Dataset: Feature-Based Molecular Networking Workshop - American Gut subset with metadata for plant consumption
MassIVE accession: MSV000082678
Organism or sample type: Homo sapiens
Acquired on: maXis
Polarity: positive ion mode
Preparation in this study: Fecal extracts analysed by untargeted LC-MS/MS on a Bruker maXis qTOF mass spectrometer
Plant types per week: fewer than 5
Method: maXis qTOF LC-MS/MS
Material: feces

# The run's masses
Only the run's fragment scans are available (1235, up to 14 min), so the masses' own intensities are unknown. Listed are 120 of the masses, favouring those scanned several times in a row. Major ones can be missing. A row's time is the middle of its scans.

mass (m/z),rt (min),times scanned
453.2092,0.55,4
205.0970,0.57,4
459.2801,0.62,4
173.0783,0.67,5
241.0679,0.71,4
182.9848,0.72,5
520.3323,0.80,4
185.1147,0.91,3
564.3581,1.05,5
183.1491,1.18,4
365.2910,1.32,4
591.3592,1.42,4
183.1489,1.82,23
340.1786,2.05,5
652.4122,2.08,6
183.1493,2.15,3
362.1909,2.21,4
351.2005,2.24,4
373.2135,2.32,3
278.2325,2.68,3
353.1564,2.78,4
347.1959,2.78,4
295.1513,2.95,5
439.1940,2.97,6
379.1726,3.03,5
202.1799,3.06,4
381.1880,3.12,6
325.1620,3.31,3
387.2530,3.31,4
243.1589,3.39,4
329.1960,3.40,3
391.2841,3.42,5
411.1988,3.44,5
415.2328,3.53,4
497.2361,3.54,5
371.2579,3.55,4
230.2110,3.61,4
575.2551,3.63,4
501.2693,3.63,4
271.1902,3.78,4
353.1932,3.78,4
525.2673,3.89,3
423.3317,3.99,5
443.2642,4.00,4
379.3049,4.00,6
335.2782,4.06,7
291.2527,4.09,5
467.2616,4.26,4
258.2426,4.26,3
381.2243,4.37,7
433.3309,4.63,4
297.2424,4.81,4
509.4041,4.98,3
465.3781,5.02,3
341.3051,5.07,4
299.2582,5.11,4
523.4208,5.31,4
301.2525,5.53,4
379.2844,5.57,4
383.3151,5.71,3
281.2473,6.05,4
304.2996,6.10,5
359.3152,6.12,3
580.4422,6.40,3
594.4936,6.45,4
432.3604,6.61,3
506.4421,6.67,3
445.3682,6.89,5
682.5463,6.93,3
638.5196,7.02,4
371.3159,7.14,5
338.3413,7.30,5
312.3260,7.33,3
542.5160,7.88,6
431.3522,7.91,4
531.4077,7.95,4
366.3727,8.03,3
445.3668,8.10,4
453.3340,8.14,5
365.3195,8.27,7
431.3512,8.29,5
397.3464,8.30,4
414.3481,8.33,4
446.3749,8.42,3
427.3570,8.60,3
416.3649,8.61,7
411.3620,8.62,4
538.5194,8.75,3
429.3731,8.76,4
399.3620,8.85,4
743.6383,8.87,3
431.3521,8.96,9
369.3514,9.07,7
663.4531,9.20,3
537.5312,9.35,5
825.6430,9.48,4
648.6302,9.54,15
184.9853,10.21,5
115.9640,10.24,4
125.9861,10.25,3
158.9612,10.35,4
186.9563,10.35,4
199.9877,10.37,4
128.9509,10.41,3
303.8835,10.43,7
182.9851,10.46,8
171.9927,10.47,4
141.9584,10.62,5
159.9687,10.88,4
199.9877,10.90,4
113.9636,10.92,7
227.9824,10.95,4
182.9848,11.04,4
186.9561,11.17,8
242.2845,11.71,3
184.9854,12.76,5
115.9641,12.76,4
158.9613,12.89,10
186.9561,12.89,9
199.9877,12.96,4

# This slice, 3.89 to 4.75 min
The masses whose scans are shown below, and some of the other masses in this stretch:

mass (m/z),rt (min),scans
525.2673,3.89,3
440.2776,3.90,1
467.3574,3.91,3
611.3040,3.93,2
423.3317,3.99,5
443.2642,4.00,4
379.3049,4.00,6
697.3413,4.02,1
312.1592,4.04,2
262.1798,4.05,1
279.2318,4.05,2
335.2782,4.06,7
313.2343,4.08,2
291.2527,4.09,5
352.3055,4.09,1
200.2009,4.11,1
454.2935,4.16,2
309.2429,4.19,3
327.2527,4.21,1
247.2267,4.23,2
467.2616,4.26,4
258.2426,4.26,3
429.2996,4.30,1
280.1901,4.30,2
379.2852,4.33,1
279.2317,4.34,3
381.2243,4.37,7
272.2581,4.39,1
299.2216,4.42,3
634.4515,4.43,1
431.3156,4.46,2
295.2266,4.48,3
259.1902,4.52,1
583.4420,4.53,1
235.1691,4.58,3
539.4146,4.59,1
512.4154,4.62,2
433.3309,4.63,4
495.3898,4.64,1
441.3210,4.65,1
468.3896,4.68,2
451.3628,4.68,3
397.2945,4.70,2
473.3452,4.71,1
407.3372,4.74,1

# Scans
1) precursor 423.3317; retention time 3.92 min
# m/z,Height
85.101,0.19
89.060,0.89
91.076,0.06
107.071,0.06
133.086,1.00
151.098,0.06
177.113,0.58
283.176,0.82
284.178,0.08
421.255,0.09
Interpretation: Ion C22H47O7+, likely [M+H]+ of C22H46O7; structure open. (p = 0.95).
Fragment ions: 283.176 C12H27O7+; 177.113 C8H17O4+; 133.086 C6H13O3+; 107.071 C4H11O3+; 91.076 C4H11O2+; 89.060 C4H9O2+; 85.101 C6H13+
Candidates for C22H46O7 [M+H]+, with the chance of each: CCCCCCCCCCOCCOCCOCCOCCOCCOCCO 60%; CCCCCC(CCC)COCCOCCOCCOCCOCCOCCO 5%; something else 35%

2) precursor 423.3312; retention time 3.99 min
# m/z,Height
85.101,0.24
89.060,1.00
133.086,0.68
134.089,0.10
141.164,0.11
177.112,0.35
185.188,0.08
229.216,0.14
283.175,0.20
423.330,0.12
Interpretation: Ion C22H47O7+, likely [M+H]+ of C22H46O7; structure open. (p = 0.96). Class: Organooxygen compounds.
Fragment ions: 423.330 C22H47O7+ precursor; 283.175 C12H27O7+; 229.216 C14H29O2+; 177.112 C8H17O4+; 141.164 C10H21+; 133.086 C6H13O3+; 89.060 C4H9O2+; 85.101 C6H13+
Candidates for C22H46O7 [M+H]+, with the chance of each: CCCCCCCCCCOCCOCCOCCOCCOCCOCCO 61%; CCCCCC(CCC)COCCOCCOCCOCCOCCOCCO 5%; something else 34%

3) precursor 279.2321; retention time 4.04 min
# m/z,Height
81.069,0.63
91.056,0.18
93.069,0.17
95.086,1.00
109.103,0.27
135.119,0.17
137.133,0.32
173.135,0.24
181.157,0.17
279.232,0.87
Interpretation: The ion is C18H31O2+. (p = 1.00).
Fragment ions: 279.232 C18H31O2+ precursor; 137.133 C10H17+; 95.086 C7H11+; 93.069 C7H9+; 81.069 C6H9+

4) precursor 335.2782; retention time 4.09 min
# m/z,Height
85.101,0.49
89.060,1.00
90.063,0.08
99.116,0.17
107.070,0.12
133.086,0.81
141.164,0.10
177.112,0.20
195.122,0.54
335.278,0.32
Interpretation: The ion is C18H39O5+. (p = 1.00). Class: Organooxygen compounds.
Fragment ions: 335.278 C18H39O5+ precursor; 195.122 C8H19O5+; 141.164 C10H21+; 107.070 C4H11O3+; 85.101 C6H13+

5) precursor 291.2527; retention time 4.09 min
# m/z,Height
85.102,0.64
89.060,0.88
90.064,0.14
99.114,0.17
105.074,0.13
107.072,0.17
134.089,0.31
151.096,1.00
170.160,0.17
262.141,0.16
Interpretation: Ion C16H35O4+, likely [M+H]+ of C16H34O4; structure open. (p = 0.98).
Fragment ions: 151.096 C6H15O4+; 85.102 C6H13+
Candidates for C16H34O4 [M+H]+, with the chance of each: 2-[2-(2-decoxyethoxy)ethoxy]ethanol, CCCCCCCCCCOCCOCCOCCO 29%; 2-[2-[2-(3-methylnonoxy)ethoxy]ethoxy]ethanol, CCCCCCC(C)CCOCCOCCOCCO 3%; something else 68%

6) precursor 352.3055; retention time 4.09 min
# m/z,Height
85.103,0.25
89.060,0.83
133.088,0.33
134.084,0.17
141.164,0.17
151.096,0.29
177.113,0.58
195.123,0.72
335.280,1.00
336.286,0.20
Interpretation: Ion C18H42NO5+, likely [M+NH4]+ of C18H38O5; structure open. (p = 0.74).
Fragment ions: 335.280 C18H39O5+ (NH3 lost); 195.123 C8H19O5+; 151.096 C6H15O4+; 141.164 C10H21+
Candidates for C18H38O5 [M+NH4]+, with the chance of each: 2-[2-[2-(2-decoxyethoxy)ethoxy]ethoxy]ethanol, CCCCCCCCCCOCCOCCOCCOCCO 39%; 2-[2-[2-(2-decan-5-yloxyethoxy)ethoxy]ethoxy]ethanol, CCCCCC(CCCC)OCCOCCOCCOCCO 6%; 2-[2-[2-(2-decan-4-yloxyethoxy)ethoxy]ethoxy]ethanol, CCCCCCC(CCC)OCCOCCOCCOCCO 3%; something else 52%

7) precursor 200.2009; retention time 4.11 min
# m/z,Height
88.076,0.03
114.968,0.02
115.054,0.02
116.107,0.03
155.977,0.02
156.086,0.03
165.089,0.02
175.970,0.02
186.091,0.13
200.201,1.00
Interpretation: Ion C12H26NO+, likely [M+H]+ of C12H25NO; structure open.

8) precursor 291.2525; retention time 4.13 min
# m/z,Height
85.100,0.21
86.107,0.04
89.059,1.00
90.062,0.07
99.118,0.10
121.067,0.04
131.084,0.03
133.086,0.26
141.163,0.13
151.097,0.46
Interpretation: Ion C16H35O4+, likely [M+H]+ of C16H34O4; structure open. (p = 0.96). Class: Organooxygen compounds.
Fragment ions: 151.097 C6H15O4+; 141.163 C10H21+

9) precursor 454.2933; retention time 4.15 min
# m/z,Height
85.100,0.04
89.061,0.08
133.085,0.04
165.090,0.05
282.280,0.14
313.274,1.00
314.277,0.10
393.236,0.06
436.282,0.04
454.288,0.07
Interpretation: Fragments are those of a lysophosphatidylethanolamine. Mass fits LPE 16:0, C21H44NO7P, as [M+H]+.
Fragment ions: 454.288 C21H45NO7P+ precursor; 313.274 C19H37O3+; 282.280 C18H36NO+; 165.090 C10H13O2+; 89.061 C4H9O2+

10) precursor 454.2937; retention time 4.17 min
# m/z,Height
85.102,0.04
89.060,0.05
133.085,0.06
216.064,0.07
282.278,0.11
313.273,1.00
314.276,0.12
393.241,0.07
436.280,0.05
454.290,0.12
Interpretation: LPE 16:0, C21H44NO7P, [M+H]+; lysophosphatidylethanolamine by its class-specific fragments.
Fragment ions: 454.290 C21H45NO7P+ precursor; 393.241 C19H38O6P+ (C2H7NO lost); 313.273 C19H37O3+; 282.278 C18H36NO+; 89.060 C4H9O2+; 85.102 C6H13+

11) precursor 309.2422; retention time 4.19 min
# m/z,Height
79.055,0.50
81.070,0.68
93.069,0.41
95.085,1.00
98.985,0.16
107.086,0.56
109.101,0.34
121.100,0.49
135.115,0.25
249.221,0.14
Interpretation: The ion is C19H33O3+. This scan alone may not settle the call. (p = 0.98).
Fragment ions: 249.221 C17H29O+ (C2H4O2 lost); 109.101 C8H13+; 107.086 C8H11+; 95.085 C7H11+; 81.070 C6H9+; 79.055 C6H7+
Candidates for C19H34O4 [M+H-H2O]+, with the chance of each: Avocadyne Acetate, C#CCCCCCCCCCCCC(O)CC(O)COC(C)=O 10%; something else 90%

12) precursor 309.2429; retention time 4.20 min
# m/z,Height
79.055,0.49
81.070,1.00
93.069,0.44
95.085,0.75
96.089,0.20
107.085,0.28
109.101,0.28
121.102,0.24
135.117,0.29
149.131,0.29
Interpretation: The ion is C19H33O3+. (p = 1.00).
Fragment ions: 135.117 C10H15+; 121.102 C9H13+; 109.101 C8H13+; 107.085 C8H11+; 95.085 C7H11+; 93.069 C7H9+; 81.070 C6H9+; 79.055 C6H7+
Candidates for C19H34O4 [M+H-H2O]+, with the chance of each: Avocadyne Acetate, C#CCCCCCCCCCCCC(O)CC(O)COC(C)=O 11%; something else 89%

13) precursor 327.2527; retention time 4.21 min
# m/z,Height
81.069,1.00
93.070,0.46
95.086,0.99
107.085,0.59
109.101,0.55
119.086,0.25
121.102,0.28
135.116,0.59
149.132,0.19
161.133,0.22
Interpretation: Ion C19H35O4+, likely [M+H]+ of C19H34O4; structure open. (p = 0.77). Class: Fatty Acyls.
Fragment ions: 161.133 C12H17+; 149.132 C11H17+; 119.086 C9H11+; 109.101 C8H13+; 107.085 C8H11+; 95.086 C7H11+; 93.070 C7H9+; 81.069 C6H9+

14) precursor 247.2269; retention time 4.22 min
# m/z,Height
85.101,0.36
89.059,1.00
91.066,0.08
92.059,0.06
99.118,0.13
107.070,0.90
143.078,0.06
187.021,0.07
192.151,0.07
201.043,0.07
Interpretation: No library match. Tentative formulas, best first: C14H31O3+ 0.72. If right, neutral C14H30O3, [M+H]+. If C14H31O3+: fragment formulas: 107.070 C4H11O3+, 85.101 C6H13+.

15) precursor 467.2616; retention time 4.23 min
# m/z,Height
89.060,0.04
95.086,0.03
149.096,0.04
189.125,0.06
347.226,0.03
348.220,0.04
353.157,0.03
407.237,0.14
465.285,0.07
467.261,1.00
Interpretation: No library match. No confident formula. By mass alone: 149.096 C10H13O+, 95.086 C7H11+, 89.060 C4H9O2+. Commonly read as 89.060 (polyethylene glycol unit), though other structures fit.

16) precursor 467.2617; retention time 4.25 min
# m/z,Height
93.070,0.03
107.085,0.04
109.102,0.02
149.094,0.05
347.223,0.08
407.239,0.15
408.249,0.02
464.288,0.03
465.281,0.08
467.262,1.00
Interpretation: Best ion formula, uncertain: C23H40NaO8+.

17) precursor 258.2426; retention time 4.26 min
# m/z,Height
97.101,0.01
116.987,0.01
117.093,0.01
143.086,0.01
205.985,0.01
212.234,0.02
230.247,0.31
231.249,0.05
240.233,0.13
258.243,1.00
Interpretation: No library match. Tentative formulas, best first: C15H32NO2+ 0.91. If right, neutral C15H31NO2, [M+H]+. If C15H32NO2+: fragment formulas: 240.233 C15H30NO+, 230.247 C14H32NO+. Losses from the precursor: H2O to 240.233, CO to 230.247.

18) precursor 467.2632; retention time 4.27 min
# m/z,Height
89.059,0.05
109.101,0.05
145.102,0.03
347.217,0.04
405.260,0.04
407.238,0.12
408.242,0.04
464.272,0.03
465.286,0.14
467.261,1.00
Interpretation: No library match. No confident formula. By mass alone: 109.101 C8H13+.

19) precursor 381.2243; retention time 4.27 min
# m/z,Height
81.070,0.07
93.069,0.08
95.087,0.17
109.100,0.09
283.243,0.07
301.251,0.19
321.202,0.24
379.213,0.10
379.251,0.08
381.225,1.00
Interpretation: Best ion formula, uncertain: C19H34NaO6+. This scan alone may not settle the call.

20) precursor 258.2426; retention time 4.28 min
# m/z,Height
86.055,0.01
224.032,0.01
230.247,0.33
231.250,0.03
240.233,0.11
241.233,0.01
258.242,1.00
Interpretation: Ion C15H32NO2+, likely [M+H]+ of C15H31NO2; structure open. (p = 0.94).
Fragment ions: 258.242 C15H32NO2+ precursor; 240.233 C15H30NO+ (H2O lost); 230.247 C14H32NO+ (CO lost)

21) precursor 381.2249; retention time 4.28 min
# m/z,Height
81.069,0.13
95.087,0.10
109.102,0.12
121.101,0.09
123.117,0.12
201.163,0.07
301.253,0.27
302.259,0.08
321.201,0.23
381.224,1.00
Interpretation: Best ion formula, uncertain: C19H34NaO6+. This scan alone may not settle the call.

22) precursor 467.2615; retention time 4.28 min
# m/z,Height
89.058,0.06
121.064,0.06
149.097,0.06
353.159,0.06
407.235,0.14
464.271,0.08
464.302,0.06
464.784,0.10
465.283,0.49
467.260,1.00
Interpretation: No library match. No confident formula. By mass alone: 149.097 C10H13O+, 121.064 C8H9O+.

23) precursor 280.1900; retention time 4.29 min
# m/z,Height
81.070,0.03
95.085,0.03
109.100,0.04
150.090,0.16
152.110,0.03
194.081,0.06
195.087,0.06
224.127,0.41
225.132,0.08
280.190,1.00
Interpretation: The ion is C16H26NO3+. This scan alone may not settle the call.

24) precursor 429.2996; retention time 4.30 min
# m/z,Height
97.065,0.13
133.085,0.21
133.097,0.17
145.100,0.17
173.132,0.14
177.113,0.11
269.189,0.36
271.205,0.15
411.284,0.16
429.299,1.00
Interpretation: The ion is C27H41O4+.

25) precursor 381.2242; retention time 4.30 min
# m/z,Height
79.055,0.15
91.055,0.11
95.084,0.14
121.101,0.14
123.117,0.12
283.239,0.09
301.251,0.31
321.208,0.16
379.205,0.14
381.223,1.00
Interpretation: Best ion formula, uncertain: C19H34NaO6+. This scan alone may not settle the call.

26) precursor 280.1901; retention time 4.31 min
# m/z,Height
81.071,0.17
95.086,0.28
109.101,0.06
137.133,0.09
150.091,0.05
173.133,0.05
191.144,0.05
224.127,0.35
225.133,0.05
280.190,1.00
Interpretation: The ion is C16H26NO3+. (p = 0.99).
Fragment ions: 280.190 C16H26NO3+ precursor; 224.127 C12H18NO3+ (C4H8 lost); 191.144 C13H19O+ (C3H7NO2 lost); 173.133 C13H17+; 150.091 C9H12NO+; 137.133 C10H17+; 109.101 C8H13+; 95.086 C7H11+; 81.071 C6H9+

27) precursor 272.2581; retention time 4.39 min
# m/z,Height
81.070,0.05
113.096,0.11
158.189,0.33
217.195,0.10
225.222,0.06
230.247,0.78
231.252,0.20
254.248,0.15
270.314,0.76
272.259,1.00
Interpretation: [M+H]+ of C16H33NO2; a weak lead is N-dodecyl-N-(2-hydroxyethyl)acetamide, CCCCCCCCCCCCN(CCO)C(C)=O or something close to it. (p = 0.64). Class: Carboxylic acids and derivatives. This scan alone may not settle the call.
Fragment ions: 272.259 C16H34NO2+ precursor; 254.248 C16H32NO+ (H2O lost); 230.247 C14H32NO+ (C2H2O lost); 225.222 C15H29O+ (CH5NO lost); 158.189 C10H24N+; 113.096 C7H13O+; 81.070 C6H9+

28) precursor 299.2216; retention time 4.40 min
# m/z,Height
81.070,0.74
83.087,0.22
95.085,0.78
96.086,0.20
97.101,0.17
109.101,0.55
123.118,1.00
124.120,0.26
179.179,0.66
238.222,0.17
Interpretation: Ion C17H31O4+, likely [M+H]+ of C17H30O4; structure open. (p = 0.93).
Fragment ions: 179.179 C13H23+; 123.118 C9H15+; 109.101 C8H13+; 97.101 C7H13+; 95.085 C7H11+; 81.070 C6H9+

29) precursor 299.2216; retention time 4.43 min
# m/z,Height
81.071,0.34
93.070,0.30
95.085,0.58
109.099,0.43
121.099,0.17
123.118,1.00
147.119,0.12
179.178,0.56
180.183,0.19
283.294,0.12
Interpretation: Best ion formula, uncertain: C17H31O4+.

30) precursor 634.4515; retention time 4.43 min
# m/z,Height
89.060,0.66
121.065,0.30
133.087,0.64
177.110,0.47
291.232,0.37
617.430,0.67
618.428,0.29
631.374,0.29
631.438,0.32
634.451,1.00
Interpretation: The ion is C33H64NO10+.

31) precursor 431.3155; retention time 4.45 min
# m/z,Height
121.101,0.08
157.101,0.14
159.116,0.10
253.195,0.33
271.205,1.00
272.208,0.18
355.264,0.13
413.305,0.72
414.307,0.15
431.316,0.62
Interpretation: The ion is C27H43O4+. (p = 1.00). Class: Steroids and steroid derivatives.
Fragment ions: 431.316 C27H43O4+ precursor; 413.305 C27H41O3+ (H2O lost); 271.205 C19H27O+; 253.195 C19H25+; 159.116 C12H15+; 157.101 C12H13+; 121.101 C9H13+

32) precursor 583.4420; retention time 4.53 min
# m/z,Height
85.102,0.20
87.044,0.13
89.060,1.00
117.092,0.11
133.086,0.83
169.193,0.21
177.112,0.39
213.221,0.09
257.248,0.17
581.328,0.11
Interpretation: [M+H]+ of C30H62O10; a weak lead is Polidocanol, CCCCCCCCCCCCOCCOCCOCCOCCOCCOCCOCCOCCOCCO or something close to it. (p = 0.57). Class: Organooxygen compounds.
Fragment ions: 257.248 C16H33O2+; 213.221 C14H29O+; 177.112 C8H17O4+; 133.086 C6H13O3+; 117.092 C6H13O2+; 89.060 C4H9O2+; 87.044 C4H7O2+; 85.102 C6H13+

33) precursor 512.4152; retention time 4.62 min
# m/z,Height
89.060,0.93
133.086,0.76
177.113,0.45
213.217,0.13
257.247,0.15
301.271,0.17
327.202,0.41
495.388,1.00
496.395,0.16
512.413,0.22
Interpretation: Ion C26H58NO8+, likely [M+NH4]+ of C26H54O8; structure open. (p = 0.96). Class: Organooxygen compounds.
Fragment ions: 512.413 C26H58NO8+ precursor; 495.388 C26H55O8+ (NH3 lost); 327.202 C14H31O8+; 257.247 C16H33O2+; 177.113 C8H17O4+; 133.086 C6H13O3+; 89.060 C4H9O2+

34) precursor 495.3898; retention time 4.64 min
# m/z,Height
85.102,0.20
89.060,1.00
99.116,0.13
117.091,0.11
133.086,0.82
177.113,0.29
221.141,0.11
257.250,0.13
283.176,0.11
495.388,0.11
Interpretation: Appears at about the same time as scan 33, and together they fit one molecule, C26H54O8, as [M+NH4]+ there and [M+H]+ here. [M+H]+ of C26H54O8; a weak lead is Dodecylheptaglycol, CCCCCCCCCCCCOCCOCCOCCOCCOCCOCCOCCO or something close to it. (p = 0.51). Class: Organooxygen compounds.
Fragment ions: 495.388 C26H55O8+ precursor; 283.176 C12H27O7+; 177.113 C8H17O4+; 133.086 C6H13O3+; 117.091 C6H13O2+; 99.116 C7H15+; 89.060 C4H9O2+
Candidates for C26H54O8 [M+H]+, with the chance of each: Dodecylheptaglycol, CCCCCCCCCCCCOCCOCCOCCOCCOCCOCCOCCO 21%; something else 79%

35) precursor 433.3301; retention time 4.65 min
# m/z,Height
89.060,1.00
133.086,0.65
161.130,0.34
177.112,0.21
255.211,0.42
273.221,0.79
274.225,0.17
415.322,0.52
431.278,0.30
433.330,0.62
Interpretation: Ion C27H45O4+, likely [M+H]+ of C27H44O4; structure open. (p = 0.91).
Fragment ions: 433.330 C27H45O4+ precursor; 415.322 C27H43O3+ (H2O lost); 273.221 C19H29O+; 255.211 C19H27+

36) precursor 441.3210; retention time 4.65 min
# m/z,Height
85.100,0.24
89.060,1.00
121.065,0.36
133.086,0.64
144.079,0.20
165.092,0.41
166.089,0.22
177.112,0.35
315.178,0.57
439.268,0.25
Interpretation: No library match. No confident formula. By mass alone: 133.086 C6H13O3+, 121.065 C8H9O+, 89.060 C4H9O2+. Commonly read as 133.086 (polyethylene glycol unit), 89.060 (polyethylene glycol unit), though other structures fit.

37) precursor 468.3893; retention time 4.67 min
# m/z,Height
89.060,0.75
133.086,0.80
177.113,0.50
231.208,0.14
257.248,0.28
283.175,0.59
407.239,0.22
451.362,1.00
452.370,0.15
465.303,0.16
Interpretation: [M+NH4]+ of C24H50O7; a weak lead is Hexaethylene glycol monododecyl ether, CCCCCCCCCCCCOCCOCCOCCOCCOCCOCCO or something close to it. (p = 0.67). Class: Organooxygen compounds.
Fragment ions: 451.362 C24H51O7+ (NH3 lost); 283.175 C12H27O7+; 257.248 C16H33O2+

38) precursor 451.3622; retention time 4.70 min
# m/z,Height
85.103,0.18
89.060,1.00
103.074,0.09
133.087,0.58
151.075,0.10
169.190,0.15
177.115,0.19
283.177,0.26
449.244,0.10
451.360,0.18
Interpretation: Comes out with scan 37, and together they fit one molecule, C24H50O7, as [M+NH4]+ there and [M+H]+ here. That would make the ion C24H51O7+.
Fragment ions: 451.360 C24H51O7+ precursor; 151.075 C9H11O2+
Candidates for C24H50O7 [M+H]+, with the chance of each: Hexaethylene glycol monododecyl ether, CCCCCCCCCCCCOCCOCCOCCOCCOCCOCCO 39%; CCCCCCCCOCCOCCOCCOCCOCCOCCCCCCO 5%; CCCCCCCCCCCCC(O)COCCOCCOCCOCCOCCO 4%; something else 52%

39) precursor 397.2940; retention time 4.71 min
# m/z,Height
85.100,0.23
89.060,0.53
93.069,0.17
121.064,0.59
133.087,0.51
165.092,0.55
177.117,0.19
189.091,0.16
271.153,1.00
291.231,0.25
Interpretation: [M+H]+ of C23H40O5; a weak lead is CCCCCCC(C)(C)c1ccc(OCCOCCOCCOCCO)cc1 or something close to it. (p = 0.50).
Fragment ions: 291.231 C19H31O2+; 271.153 C14H23O5+; 189.091 C12H13O2+; 165.092 C10H13O2+; 121.064 C8H9O+; 93.069 C7H9+; 85.100 C6H13+
Candidates for C23H40O5 [M+H]+, with the chance of each: CCCCCCC(C)(C)c1ccc(OCCOCCOCCOCCO)cc1 38%; CCCC(C)(CC(C)C)c1ccc(OCCOCCOCCOCCO)cc1 5%; CCC(C)CCC(CC)c1ccc(OCCOCCOCCOCCO)cc1 4%; something else 53%

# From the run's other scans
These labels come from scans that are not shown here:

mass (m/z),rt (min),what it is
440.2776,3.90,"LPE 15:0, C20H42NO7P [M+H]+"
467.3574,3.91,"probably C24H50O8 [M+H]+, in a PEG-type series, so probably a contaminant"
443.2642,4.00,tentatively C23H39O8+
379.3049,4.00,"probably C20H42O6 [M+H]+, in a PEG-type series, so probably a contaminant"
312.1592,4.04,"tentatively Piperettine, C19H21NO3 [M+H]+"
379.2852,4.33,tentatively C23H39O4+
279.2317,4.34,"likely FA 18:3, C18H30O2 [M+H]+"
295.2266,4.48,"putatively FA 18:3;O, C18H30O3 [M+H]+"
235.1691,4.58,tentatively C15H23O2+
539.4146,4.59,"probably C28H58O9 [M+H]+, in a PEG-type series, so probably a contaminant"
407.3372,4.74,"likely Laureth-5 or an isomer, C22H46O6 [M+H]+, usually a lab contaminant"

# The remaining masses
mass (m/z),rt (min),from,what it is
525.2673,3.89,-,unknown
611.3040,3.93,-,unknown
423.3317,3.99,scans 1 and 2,"probably C22H46O7 [M+H]+, in a PEG-type series, so probably a contaminant"
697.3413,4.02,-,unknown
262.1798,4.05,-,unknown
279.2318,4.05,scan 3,C18H31O2+
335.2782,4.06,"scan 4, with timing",probably [M+H]+ of the molecule that gives 352.3055 (C18H38O5)
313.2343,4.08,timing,"probably [M+Na]+ of the molecule that gives 291.2527 (C16H34O4), in a PEG-type series, so probably a contaminant"
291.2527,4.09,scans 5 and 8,"probably C16H34O4 [M+H]+, in a PEG-type series, so probably a contaminant"
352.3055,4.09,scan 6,probably C18H38O5 [M+NH4]+
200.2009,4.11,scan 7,probably C12H25NO [M+H]+
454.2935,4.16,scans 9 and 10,"LPE 16:0, C21H44NO7P [M+H]+"
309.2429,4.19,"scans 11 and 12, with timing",probably [M+H-H2O]+ of the molecule that gives 327.2527 (C19H34O4)
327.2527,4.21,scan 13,probably C19H34O4 [M+H]+
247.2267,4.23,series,"likely a PEG-type polymer or detergent, one of a series 44.026 Da apart in neutral mass"
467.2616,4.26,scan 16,tentatively C23H40NaO8+
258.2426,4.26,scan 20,probably C15H31NO2 [M+H]+
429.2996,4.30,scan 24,probably C27H41O4+
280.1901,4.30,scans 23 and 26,probably C16H26NO3+
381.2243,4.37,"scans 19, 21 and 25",tentatively C19H34NaO6+
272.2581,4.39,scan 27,"tentatively N-dodecyl-N-(2-hydroxyethyl)acetamide or an isomer, C16H33NO2 [M+H]+, usually a lab contaminant"
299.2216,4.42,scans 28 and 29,probably C17H30O4 [M+H]+
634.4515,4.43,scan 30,probably C33H64NO10+
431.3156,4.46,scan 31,C27H43O4+
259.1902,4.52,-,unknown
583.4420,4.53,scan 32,"tentatively Polidocanol or an isomer, C30H62O10 [M+H]+, usually a lab contaminant"
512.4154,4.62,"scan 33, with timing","probably [M+NH4]+ of the molecule that gives 495.3898 (tentatively Dodecylheptaglycol or an isomer), usually a lab contaminant"
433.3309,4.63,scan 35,probably C27H44O4 [M+H]+
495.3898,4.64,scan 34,"tentatively Dodecylheptaglycol or an isomer, C26H54O8 [M+H]+, usually a lab contaminant"
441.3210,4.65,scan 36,unknown
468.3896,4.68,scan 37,"tentatively Hexaethylene glycol monododecyl ether or an isomer, C24H50O7 [M+NH4]+, usually a lab contaminant"
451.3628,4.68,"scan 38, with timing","probably [M+H]+ of the molecule that gives 468.3896 (tentatively Hexaethylene glycol monododecyl ether or an isomer), usually a lab contaminant"
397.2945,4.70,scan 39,"tentatively CCCCCCC(C)(C)c1ccc(OCCOCCOCCOCCO)cc1 or an isomer, C23H40O5 [M+H]+, usually a lab contaminant"
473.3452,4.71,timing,"probably [M+Na]+ of the molecule that gives 468.3896 (tentatively Hexaethylene glycol monododecyl ether or an isomer), usually a lab contaminant"

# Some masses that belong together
- At 4.09 min, 2 masses probably come from one molecule, C16H34O4, in a PEG-type series, so probably a contaminant: 291.2527 [M+H]+ and 313.2343 [M+Na]+.
- At 4.09 min, 2 masses probably come from one molecule, C18H38O5: 352.3055 [M+NH4]+ and 335.2782 [M+H]+.
- At 4.21 min, 2 masses probably come from one molecule, C19H34O4: 327.2527 [M+H]+ and 309.2429 [M+H-H2O]+.
- At 4.64 min, 2 masses probably come from one molecule, tentatively Dodecylheptaglycol or an isomer (C26H54O8), usually a lab contaminant: 495.3898 [M+H]+ and 512.4154 [M+NH4]+.
- At 4.68 min, 3 masses probably come from one molecule, tentatively Hexaethylene glycol monododecyl ether or an isomer (C24H50O7), usually a lab contaminant: 468.3896 [M+NH4]+, 451.3628 [M+H]+ and 473.3452 [M+Na]+.